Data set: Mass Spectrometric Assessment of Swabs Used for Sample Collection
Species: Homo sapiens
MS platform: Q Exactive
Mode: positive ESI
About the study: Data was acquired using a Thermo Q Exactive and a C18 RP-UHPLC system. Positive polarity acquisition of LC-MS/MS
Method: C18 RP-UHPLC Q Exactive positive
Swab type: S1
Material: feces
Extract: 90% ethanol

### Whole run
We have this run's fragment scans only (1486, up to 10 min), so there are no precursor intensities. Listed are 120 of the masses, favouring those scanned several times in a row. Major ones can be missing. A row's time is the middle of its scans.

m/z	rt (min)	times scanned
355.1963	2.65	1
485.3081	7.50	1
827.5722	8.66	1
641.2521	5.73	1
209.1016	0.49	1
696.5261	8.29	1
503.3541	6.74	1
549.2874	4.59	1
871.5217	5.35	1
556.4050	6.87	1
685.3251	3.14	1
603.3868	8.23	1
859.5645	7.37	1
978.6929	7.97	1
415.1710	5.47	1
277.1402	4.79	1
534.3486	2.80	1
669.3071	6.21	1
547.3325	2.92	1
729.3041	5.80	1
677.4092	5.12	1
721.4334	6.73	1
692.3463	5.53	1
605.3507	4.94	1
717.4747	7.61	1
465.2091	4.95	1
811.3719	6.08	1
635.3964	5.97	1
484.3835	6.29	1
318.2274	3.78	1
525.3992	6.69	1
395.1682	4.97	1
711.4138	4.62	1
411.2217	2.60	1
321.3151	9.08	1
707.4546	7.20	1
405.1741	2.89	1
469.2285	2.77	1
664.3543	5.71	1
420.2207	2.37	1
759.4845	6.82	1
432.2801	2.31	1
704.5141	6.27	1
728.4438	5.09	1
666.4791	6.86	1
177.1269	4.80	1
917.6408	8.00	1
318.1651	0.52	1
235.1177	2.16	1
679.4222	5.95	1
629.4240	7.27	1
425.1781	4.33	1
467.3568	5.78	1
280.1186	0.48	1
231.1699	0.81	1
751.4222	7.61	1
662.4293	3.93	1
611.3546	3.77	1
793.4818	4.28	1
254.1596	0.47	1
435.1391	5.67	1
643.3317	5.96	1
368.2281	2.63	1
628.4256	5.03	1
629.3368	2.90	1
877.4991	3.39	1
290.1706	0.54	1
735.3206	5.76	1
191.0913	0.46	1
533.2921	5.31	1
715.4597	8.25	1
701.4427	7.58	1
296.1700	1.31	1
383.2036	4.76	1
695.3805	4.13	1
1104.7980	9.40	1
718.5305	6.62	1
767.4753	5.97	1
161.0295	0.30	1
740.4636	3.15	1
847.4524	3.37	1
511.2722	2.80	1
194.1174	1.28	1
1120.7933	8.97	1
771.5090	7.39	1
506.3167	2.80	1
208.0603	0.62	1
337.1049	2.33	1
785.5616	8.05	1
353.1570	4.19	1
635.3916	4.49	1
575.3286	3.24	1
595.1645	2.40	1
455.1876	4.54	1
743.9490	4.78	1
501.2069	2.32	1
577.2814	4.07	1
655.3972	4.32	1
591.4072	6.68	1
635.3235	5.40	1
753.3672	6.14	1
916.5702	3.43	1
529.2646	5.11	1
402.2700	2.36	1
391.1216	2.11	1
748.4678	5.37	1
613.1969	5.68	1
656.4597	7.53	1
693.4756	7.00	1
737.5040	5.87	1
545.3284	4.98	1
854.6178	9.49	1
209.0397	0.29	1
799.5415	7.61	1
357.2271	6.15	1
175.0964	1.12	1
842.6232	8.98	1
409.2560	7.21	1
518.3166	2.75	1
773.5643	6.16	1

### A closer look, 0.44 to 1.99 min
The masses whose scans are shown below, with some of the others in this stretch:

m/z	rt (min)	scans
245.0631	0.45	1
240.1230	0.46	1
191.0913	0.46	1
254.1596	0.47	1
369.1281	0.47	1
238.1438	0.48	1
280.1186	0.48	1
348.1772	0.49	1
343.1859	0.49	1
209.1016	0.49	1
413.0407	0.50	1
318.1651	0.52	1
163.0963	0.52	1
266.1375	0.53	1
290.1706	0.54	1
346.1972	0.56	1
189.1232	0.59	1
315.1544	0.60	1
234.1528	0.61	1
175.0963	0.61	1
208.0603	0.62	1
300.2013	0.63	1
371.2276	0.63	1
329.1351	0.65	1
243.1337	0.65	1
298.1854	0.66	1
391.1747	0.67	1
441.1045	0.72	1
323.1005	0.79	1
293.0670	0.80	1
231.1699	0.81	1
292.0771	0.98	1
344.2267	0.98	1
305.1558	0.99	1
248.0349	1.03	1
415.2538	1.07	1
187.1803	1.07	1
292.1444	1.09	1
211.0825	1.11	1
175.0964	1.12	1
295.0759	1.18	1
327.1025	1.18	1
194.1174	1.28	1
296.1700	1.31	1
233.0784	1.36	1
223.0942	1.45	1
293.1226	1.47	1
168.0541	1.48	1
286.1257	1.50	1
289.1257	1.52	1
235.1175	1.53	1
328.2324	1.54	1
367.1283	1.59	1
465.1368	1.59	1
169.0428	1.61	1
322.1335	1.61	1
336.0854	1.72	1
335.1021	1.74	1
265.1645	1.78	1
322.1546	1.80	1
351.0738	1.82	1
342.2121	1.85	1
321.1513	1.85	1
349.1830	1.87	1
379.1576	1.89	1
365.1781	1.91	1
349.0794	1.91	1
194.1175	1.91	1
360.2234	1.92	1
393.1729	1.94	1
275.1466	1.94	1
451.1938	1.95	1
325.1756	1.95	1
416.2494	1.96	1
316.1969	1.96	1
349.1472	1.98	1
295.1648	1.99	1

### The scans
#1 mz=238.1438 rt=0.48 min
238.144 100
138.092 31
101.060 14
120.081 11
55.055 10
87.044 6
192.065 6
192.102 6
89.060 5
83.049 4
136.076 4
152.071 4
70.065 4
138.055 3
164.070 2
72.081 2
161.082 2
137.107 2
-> Ion C13H20NO3+, likely [M+H]+ of C13H19NO3; structure open. Confidence 0.73.
Peak assignments:
  238.144 = C13H20NO3+ (precursor)
  192.102 = C11H14NO2+ loss of C2H6O
  164.070 = C9H10NO2+ loss of C4H10O
  152.071 = C8H10NO2+ loss of C5H10O
  138.092 = C8H12NO+ loss of C5H8O2
  138.055 = C7H8NO2+ loss of C6H12O
  136.076 = C8H10NO+ loss of C5H10O2
  120.081 = C8H10N+ loss of C5H10O3
  101.060 = C5H9O2+ loss of C8H11NO
  87.044 = C4H7O2+ loss of C9H13NO
  83.049 = C5H7O+ loss of C8H13NO2
  72.081 = C4H10N+ loss of C9H10O3
  70.065 = C4H8N+ loss of C9H12O3
  55.055 = C4H7+ loss of C9H13NO3

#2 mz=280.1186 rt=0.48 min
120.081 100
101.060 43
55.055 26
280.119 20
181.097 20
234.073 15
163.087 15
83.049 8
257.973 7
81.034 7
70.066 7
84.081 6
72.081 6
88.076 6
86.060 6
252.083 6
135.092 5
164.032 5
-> Tentative composition C14H18NO5+. This scan alone may not settle the call. Confidence 0.78.
Peak assignments:
  280.119 = C14H18NO5+ (precursor)
  120.081 = C8H10N+ loss of C6H8O5
  101.060 = C5H9O2+ loss of C9H9NO3
  88.076 = C4H10NO+ loss of C10H8O4
  86.060 = C4H8NO+ loss of C10H10O4
  84.081 = C5H10N+ loss of C9H8O5
  83.049 = C5H7O+ loss of C9H11NO4
  81.034 = C5H5O+ loss of C9H13NO4
  72.081 = C4H10N+
  70.066 = C4H8N+
  55.055 = C4H7+

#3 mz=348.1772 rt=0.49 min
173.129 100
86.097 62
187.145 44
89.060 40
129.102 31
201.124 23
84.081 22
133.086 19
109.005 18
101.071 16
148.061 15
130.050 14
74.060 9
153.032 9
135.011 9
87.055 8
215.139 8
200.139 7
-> Ion C14H26N3O7+, likely [M+H]+ of C14H25N3O7; structure open. Confidence 0.90. Likely class: Polypeptides.
Peak assignments:
  215.139 = C10H19N2O3+ loss of C4H7NO4
  201.124 = C9H17N2O3+ loss of C5H9NO4
  200.139 = C9H18N3O2+ loss of C5H8O5
  187.145 = C9H19N2O2+ loss of C5H7NO5
  173.129 = C8H17N2O2+ loss of C6H9NO5
  148.061 = C5H10NO4+
  130.050 = C5H8NO3+
  129.102 = C6H13N2O+
  101.071 = C4H9N2O+
  89.060 = C4H9O2+
  87.055 = C3H7N2O+
  86.097 = C5H12N+
  84.081 = C5H10N+
  74.060 = C3H8NO+
Chance of each structure for C14H25N3O7 [M+H]+:
  Leu-Ser-Glu, CC(C)CC(N)C(=O)NC(CO)C(=O)NC(CCC(=O)O)C(=O)O (0.17)
  not listed (0.83)

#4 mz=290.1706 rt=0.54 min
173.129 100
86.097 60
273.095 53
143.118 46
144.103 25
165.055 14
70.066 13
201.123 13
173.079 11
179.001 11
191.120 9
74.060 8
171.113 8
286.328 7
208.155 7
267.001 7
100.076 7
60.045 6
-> Ion C12H24N3O5+, likely [M+H]+ of C12H23N3O5; structure open. Confidence 0.72.
Peak assignments:
  208.155 = C9H22NO4+ loss of C3H2N2O
  201.123 = C9H17N2O3+ loss of C3H7NO2
  173.129 = C8H17N2O2+ loss of C4H7NO3
  171.113 = C8H15N2O2+ loss of C4H9NO3
  165.055 = C9H9O3+
  144.103 = C7H14NO2+ loss of C5H10N2O3
  143.118 = C7H15N2O+ loss of C5H9NO4
  100.076 = C5H10NO+ loss of C7H14N2O4
  86.097 = C5H12N+
  74.060 = C3H8NO+
  70.066 = C4H8N+
  60.045 = C2H6NO+
Chance of each structure for C12H23N3O5 [M+H]+:
  Ser-Ile-Ala, CCC(C)C(NC(=O)C(N)CO)C(=O)NC(C)C(=O)O (0.27)
  Leu-Ser-Ala, CC(C)CC(N)C(=O)NC(CO)C(=O)NC(C)C(=O)O (0.08)
  Ser-Leu-Ala, CC(C)CC(NC(=O)C(N)CO)C(=O)NC(C)C(=O)O (0.07)
  COC(=O)CNC(=O)C(CC(C)C)NC(=O)C(N)CO (in silico) (0.04)
  not listed (0.54)

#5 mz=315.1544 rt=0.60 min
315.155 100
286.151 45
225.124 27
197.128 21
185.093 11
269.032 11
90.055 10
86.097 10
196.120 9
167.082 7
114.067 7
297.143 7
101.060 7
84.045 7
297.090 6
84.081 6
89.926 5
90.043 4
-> Tentative composition C14H23N2O6+. Confidence 0.65.
Peak assignments:
  315.155 = C14H23N2O6+ (precursor)
  297.143 = C14H21N2O5+ loss of H2O
  286.151 = C13H22N2O5+•
  225.124 = C11H17N2O3+ loss of C3H6O3
  197.128 = C10H17N2O2+ loss of C4H6O4
  196.120 = C10H16N2O2+•
  185.093 = C8H13N2O3+ loss of C6H10O3
  167.082 = C8H11N2O2+ loss of C6H12O4
  101.060 = C5H9O2+
  90.055 = C3H8NO2+
  86.097 = C5H12N+
  84.081 = C5H10N+
  84.045 = C4H6NO+

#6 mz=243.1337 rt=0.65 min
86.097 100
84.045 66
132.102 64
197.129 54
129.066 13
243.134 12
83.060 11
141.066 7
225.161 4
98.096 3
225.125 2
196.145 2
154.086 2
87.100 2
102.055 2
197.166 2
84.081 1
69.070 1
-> Ion C11H19N2O4+, likely [M+H]+ of C11H18N2O4; structure open. Confidence 0.82. Likely class: Carboxylic acids and derivatives.
Peak assignments:
  243.134 = C11H19N2O4+ (precursor)
  197.129 = C10H17N2O2+ loss of CH2O2
  141.066 = C6H9N2O2+ loss of C5H10O2
  132.102 = C6H14NO2+ loss of C5H5NO2
  129.066 = C5H9N2O2+ loss of C6H10O2
  86.097 = C5H12N+ loss of C6H7NO4
  84.045 = C4H6NO+ loss of C7H13NO3
  83.060 = C4H7N2+ loss of C7H12O4
Chance of each structure for C11H18N2O4 [M+H]+:
  3-(5-butan-2-yl-3,6-dioxopiperazin-2-yl)propanoic acid, CCC(C)C1NC(=O)C(CCC(=O)O)NC1=O (0.07)
  PyroglutamylIsoleucine, CCC(C)C(NC(=O)C1CCC(=O)N1)C(=O)O (0.06)
  Pyroglutamylleucine, CC(C)CC(NC(=O)C1CCC(=O)N1)C(=O)O (0.05)
  not listed (0.82)

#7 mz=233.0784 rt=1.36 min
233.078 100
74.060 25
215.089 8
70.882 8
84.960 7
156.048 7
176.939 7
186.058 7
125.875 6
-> Composition C11H14NaO4+; not identified further. Another ion of the same compound would help confirm this.

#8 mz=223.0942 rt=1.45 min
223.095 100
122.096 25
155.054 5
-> Composition C10H16NaO4+; not identified further. Another ion of the same compound would help confirm this.

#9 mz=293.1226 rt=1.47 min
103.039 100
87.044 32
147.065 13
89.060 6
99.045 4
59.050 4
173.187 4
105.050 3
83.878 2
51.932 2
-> Ion C12H21O8+, likely [M+H]+ of C12H20O8; structure open. Confidence 0.76. Likely class: Carboxylic acids and derivatives.
Peak assignments:
  147.065 = C6H11O4+ loss of C6H10O4
  103.039 = C4H7O3+ loss of C8H14O5
  89.060 = C4H9O2+
  87.044 = C4H7O2+
Chance of each structure for C12H20O8 [M+H]+:
  1,4,7,10,13,16-hexaoxacyclooctadecane-2,11-dione, O=C1COCCOCCOC(=O)COCCOCCO1 (0.16)
  1,4,7,10,13,16-hexaoxacyclooctadecane-2,6-dione, O=C1COCC(=O)OCCOCCOCCOCCO1 (0.14)
  1,4,7,10,13,16-hexaoxacyclooctadecane-2,9-dione, O=C1COCCOCC(=O)OCCOCCOCCO1 (0.05)
  not listed (0.65)

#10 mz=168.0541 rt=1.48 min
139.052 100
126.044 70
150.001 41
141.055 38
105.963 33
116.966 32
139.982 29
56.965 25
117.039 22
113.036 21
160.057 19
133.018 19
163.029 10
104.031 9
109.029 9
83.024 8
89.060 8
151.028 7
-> Precursor loses H2O + NH3 to 133.018, C2H2O to 126.044. Low-mass fragments fit 109.029 C6H5O2+, 89.060 C4H9O2+.

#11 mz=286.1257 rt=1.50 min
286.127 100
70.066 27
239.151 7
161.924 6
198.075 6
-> Composition C11H21NNaO6+; not identified further. This scan alone may not settle the call. Confidence 0.91.
Peak assignments:
  286.127 = C11H21NNaO6+ (precursor)
  198.075 = C7H13NNaO4+ loss of C4H8O2
  70.066 = C4H8N+

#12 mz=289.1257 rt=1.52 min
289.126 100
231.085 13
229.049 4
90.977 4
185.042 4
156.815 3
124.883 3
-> Tentative composition C17H21O2S+. Confidence 0.63.
Peak assignments:
  289.126 = C17H21O2S+ (precursor)
  231.085 = C14H15OS+ loss of C3H6O
  185.042 = C12H9S+ loss of C5H12O2
Chance of each structure for C17H21O2S [M]+:
  1-[4-(2-methoxyethoxy)naphthalen-1-yl]thiolan-1-ium, COCCOc1ccc([S+]2CCCC2)c2ccccc12 (0.46)
  not listed (0.54)

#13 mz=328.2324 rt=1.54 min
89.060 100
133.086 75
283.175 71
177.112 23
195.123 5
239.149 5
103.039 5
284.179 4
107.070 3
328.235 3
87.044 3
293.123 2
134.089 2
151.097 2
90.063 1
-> [M+NH4]+ of C14H30O7; best candidate, uncertain: CCOCCOCCOCCOCCOCCOCCO. Confidence 0.63. Likely class: Organooxygen compounds.
Peak assignments:
  328.235 = C14H34NO7+ (precursor)
  283.175 = C12H27O7+ loss of C2H7N
  239.149 = C10H23O6+ loss of C4H11NO
  195.123 = C8H19O5+ loss of C6H15NO2
  103.039 = C4H7O3+
  89.060 = C4H9O2+
Chance of each structure for C14H30O7 [M+NH4]+:
  CCOCCOCCOCCOCCOCCOCCO (0.63)
  not listed (0.37)

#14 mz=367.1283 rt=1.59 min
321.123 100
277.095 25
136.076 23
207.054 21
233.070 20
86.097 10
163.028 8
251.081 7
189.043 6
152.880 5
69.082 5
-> Precursor loses CH2O2 to 321.123. Low-mass fragments fit 136.076 C8H10NO+, 86.097 C5H12N+. Possible markers: 136.076 (tyrosine immonium).

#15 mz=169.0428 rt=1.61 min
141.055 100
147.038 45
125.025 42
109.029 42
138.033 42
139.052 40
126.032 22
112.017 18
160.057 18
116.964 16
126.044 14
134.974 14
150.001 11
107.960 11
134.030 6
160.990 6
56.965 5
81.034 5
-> Low-mass fragments fit 81.034 C5H5O+.

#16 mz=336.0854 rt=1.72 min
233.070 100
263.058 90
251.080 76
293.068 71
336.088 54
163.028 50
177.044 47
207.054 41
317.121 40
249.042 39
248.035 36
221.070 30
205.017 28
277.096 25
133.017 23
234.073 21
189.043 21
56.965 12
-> Likely metal adduct ion. Confidence 0.56.

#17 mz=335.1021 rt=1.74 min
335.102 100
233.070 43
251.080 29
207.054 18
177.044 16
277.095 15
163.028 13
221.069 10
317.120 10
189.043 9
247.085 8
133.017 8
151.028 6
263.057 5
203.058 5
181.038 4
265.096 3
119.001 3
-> Likely metal adduct ion. Confidence 0.61.

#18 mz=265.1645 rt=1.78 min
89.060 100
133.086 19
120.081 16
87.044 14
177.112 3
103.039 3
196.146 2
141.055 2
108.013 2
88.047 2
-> Ranked ion formulas (unconfirmed): C12H25O6+ 0.88. If right, neutral C12H24O6, [M+H]+. Under C12H25O6+: fragment formulas: 89.060 C4H9O2+, 87.044 C4H7O2+.

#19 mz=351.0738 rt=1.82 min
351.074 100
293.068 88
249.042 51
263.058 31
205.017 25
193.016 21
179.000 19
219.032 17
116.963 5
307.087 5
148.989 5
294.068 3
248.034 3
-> Likely iron adduct ion: FeC12H23O8+. Confidence 0.72.

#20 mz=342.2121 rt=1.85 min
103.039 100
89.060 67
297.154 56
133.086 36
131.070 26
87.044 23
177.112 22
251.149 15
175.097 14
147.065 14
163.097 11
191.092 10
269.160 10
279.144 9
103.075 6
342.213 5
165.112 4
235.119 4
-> [M+NH4]+ of C14H28O8; a weak lead is CCOC(=O)COCCOCCOCCOCCOCCO or something close to it. Confidence 0.51.
Peak assignments:
  342.213 = C14H32NO8+ (precursor)
  297.154 = C12H25O8+ loss of C2H7N
  279.144 = C12H23O7+
  269.160 = C11H25O7+ loss of C3H7NO
  251.149 = C11H23O6+ loss of C3H9NO2
  175.097 = C8H15O4+
  165.112 = C7H17O4+ loss of C7H15NO4
  163.097 = C7H15O4+ loss of C7H17NO4
  147.065 = C6H11O4+
  131.070 = C6H11O3+
  103.075 = C5H11O2+
  103.039 = C4H7O3+
  89.060 = C4H9O2+
  87.044 = C4H7O2+
Chance of each structure for C14H28O8 [M+NH4]+:
  CCOC(=O)COCCOCCOCCOCCOCCO (0.42)
  not listed (0.58)

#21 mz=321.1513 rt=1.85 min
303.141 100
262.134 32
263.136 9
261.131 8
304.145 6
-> Tentative composition C12H26NaO8+. Confidence 0.60.
Peak assignments:
  303.141 = C12H24NaO7+ loss of H2O
  261.131 = C10H22NaO6+ loss of C2H4O2

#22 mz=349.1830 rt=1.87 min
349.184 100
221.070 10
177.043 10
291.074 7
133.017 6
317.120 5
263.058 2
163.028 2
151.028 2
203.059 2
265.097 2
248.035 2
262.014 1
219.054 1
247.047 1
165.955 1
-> Composition C14H30NaO8+; not identified further. Another ion of the same compound would help confirm this.

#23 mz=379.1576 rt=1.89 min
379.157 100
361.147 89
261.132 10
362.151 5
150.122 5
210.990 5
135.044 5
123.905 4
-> Composition C14H28NaO10+; not identified further. Confidence 0.94.
Peak assignments:
  379.157 = C14H28NaO10+ (precursor)
  361.147 = C14H26NaO9+ loss of H2O
  261.132 = C10H22NaO6+ loss of C4H6O4
  135.044 = C8H7O2+

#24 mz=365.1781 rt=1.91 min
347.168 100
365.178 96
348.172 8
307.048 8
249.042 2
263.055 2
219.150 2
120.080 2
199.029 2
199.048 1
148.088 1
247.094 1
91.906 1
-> Precursor loses H2O to 347.168. Ranked ion formulas (unconfirmed): C15H26N4NaO5+ 0.08.

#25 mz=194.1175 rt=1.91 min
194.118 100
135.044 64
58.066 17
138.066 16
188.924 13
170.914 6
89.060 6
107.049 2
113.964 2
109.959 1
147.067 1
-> [M]+ of C11H16NO2; a weak lead is (4-carboxyphenyl)methyl-trimethylazanium, C[N+](C)(C)Cc1ccc(C(=O)O)cc1 or something close to it. Confidence 0.51.
Peak assignments:
  194.118 = C11H16NO2+ (precursor)
  135.044 = C8H7O2+ loss of C3H9N
  58.066 = C3H8N+ loss of C8H8O2
Chance of each structure for C11H16NO2 [M]+:
  (4-carboxyphenyl)methyl-trimethylazanium, C[N+](C)(C)Cc1ccc(C(=O)O)cc1 (0.50)
  (3-carboxyphenyl)methyl-trimethylazanium, C[N+](C)(C)Cc1cccc(C(=O)O)c1 (0.03)
  not listed (0.47)

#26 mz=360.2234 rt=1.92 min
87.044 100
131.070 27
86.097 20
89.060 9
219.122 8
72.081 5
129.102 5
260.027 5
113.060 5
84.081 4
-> Low-mass fragments fit 89.060 C4H9O2+, 87.044 C4H7O2+, 86.097 C5H12N+, 72.081 C4H10N+. Possible markers: 86.097 (leucine or isoleucine immonium).

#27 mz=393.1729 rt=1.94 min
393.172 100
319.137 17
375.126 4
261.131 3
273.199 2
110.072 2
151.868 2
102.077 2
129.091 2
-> Precursor loses C5H8O4 to 261.131. Low-mass fragments fit 129.091 C7H13O2+. Ranked ion formulas (unconfirmed): C21H29O5S+ 0.08.

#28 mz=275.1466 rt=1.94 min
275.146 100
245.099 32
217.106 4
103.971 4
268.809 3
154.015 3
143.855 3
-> Likely 2,5,8,11,14-Pentaoxahexadecan-16-ol, COCCOCCOCCOCCOCCO (C11H24O6, [M+Na]+). Another ion of the same compound would help confirm this. Confidence 0.75.
Peak assignments:
  275.146 = C11H24NaO6+ (precursor)
  245.099 = C9H18NaO6+ loss of C2H6

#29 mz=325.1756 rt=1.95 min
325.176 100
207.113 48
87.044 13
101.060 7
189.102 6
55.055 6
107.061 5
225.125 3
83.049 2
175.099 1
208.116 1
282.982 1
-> Tentative composition C16H25N2O5+. Another ion of the same compound would help confirm this. Confidence 0.65.
Peak assignments:
  325.176 = C16H25N2O5+ (precursor)
  207.113 = C11H15N2O2+ loss of C5H10O3
  189.102 = C11H13N2O+ loss of C5H12O4
  107.061 = C6H7N2+
  101.060 = C5H9O2+
  87.044 = C4H7O2+
  83.049 = C5H7O+
  55.055 = C4H7+

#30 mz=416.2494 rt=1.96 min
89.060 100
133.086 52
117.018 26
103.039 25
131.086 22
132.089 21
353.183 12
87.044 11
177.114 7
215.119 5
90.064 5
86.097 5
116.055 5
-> Ion C18H34N5O6+, likely [M+H]+ of C18H33N5O6; structure open. This scan alone may not settle the call. Confidence 0.85.
Peak assignments:
  215.119 = C13H15N2O+
  131.086 = C10H11+
  117.018 = C4H5O4+
  103.039 = C4H7O3+
  89.060 = C4H9O2+
  87.044 = C4H7O2+
  86.097 = C5H12N+

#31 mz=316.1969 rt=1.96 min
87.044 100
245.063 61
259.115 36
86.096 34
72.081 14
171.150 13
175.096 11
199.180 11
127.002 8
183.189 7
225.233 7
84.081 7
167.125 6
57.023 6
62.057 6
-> Low-mass fragments fit 171.150 C9H19N2O+, 87.044 C4H7O2+, 86.096 C5H12N+, 84.081 C5H10N+, 72.081 C4H10N+. Possible markers: 86.096 (leucine or isoleucine immonium).

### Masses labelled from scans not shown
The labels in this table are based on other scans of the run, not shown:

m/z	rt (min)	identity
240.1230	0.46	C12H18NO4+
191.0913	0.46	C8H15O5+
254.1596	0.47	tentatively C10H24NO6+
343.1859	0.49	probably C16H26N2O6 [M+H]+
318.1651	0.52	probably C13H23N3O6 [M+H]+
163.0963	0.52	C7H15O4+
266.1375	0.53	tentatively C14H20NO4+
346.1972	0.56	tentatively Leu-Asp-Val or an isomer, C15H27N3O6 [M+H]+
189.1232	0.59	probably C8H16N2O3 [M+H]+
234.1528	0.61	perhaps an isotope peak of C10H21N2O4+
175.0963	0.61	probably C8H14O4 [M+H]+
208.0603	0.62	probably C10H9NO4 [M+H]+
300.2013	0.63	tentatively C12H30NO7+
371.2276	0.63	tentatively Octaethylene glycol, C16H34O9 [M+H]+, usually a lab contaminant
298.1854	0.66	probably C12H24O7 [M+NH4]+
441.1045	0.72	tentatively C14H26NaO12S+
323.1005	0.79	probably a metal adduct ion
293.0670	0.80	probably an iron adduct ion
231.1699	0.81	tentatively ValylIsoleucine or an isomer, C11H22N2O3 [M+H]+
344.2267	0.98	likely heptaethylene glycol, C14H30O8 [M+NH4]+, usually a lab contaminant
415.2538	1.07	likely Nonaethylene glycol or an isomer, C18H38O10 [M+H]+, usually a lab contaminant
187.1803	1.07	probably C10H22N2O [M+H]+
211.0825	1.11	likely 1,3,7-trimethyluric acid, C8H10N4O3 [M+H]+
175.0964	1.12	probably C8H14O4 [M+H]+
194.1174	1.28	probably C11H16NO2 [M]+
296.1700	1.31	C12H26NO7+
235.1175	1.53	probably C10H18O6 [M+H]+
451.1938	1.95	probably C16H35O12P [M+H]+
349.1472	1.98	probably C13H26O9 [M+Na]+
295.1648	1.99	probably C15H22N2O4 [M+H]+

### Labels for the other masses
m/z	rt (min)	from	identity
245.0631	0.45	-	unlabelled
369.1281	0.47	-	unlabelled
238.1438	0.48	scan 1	probably C13H19NO3 [M+H]+
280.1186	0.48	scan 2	tentatively C14H18NO5+
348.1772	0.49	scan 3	probably C14H25N3O7 [M+H]+
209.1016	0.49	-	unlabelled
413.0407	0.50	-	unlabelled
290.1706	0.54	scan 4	probably C12H23N3O5 [M+H]+
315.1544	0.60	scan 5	tentatively C14H23N2O6+
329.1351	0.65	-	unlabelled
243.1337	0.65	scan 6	probably C11H18N2O4 [M+H]+
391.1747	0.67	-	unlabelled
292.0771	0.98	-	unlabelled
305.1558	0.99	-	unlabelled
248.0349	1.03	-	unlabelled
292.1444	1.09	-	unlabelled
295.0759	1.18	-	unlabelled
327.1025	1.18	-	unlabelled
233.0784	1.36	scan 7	probably C11H14NaO4+
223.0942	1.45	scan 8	probably C10H16NaO4+
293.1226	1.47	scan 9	probably C12H20O8 [M+H]+
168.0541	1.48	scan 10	unlabelled
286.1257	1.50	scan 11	probably C11H21NNaO6+
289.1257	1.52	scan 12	tentatively C17H21O2S+
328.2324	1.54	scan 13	tentatively CCOCCOCCOCCOCCOCCOCCO, C14H30O7 [M+NH4]+, usually a lab contaminant
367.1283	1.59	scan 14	unlabelled
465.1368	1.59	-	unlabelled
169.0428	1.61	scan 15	unlabelled
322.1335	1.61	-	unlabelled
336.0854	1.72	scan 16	probably a metal adduct ion
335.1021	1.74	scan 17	probably a metal adduct ion
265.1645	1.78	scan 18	unlabelled
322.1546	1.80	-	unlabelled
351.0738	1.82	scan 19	probably an iron adduct ion
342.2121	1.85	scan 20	tentatively CCOC(=O)COCCOCCOCCOCCOCCO or an isomer, C14H28O8 [M+NH4]+, usually a lab contaminant
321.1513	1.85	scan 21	tentatively C12H26NaO8+
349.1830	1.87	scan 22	probably C14H30NaO8+
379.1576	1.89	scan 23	C14H28NaO10+
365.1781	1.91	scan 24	unlabelled
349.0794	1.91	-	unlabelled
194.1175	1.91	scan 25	tentatively (4-carboxyphenyl)methyl-trimethylazanium or an isomer, C11H16NO2 [M]+, usually a lab contaminant
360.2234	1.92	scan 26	unlabelled
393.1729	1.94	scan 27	unlabelled
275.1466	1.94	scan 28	likely 2,5,8,11,14-Pentaoxahexadecan-16-ol, C11H24O6 [M+Na]+, usually a lab contaminant
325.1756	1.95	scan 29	tentatively C16H25N2O5+
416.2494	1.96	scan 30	probably C18H33N5O6 [M+H]+
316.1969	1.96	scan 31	unlabelled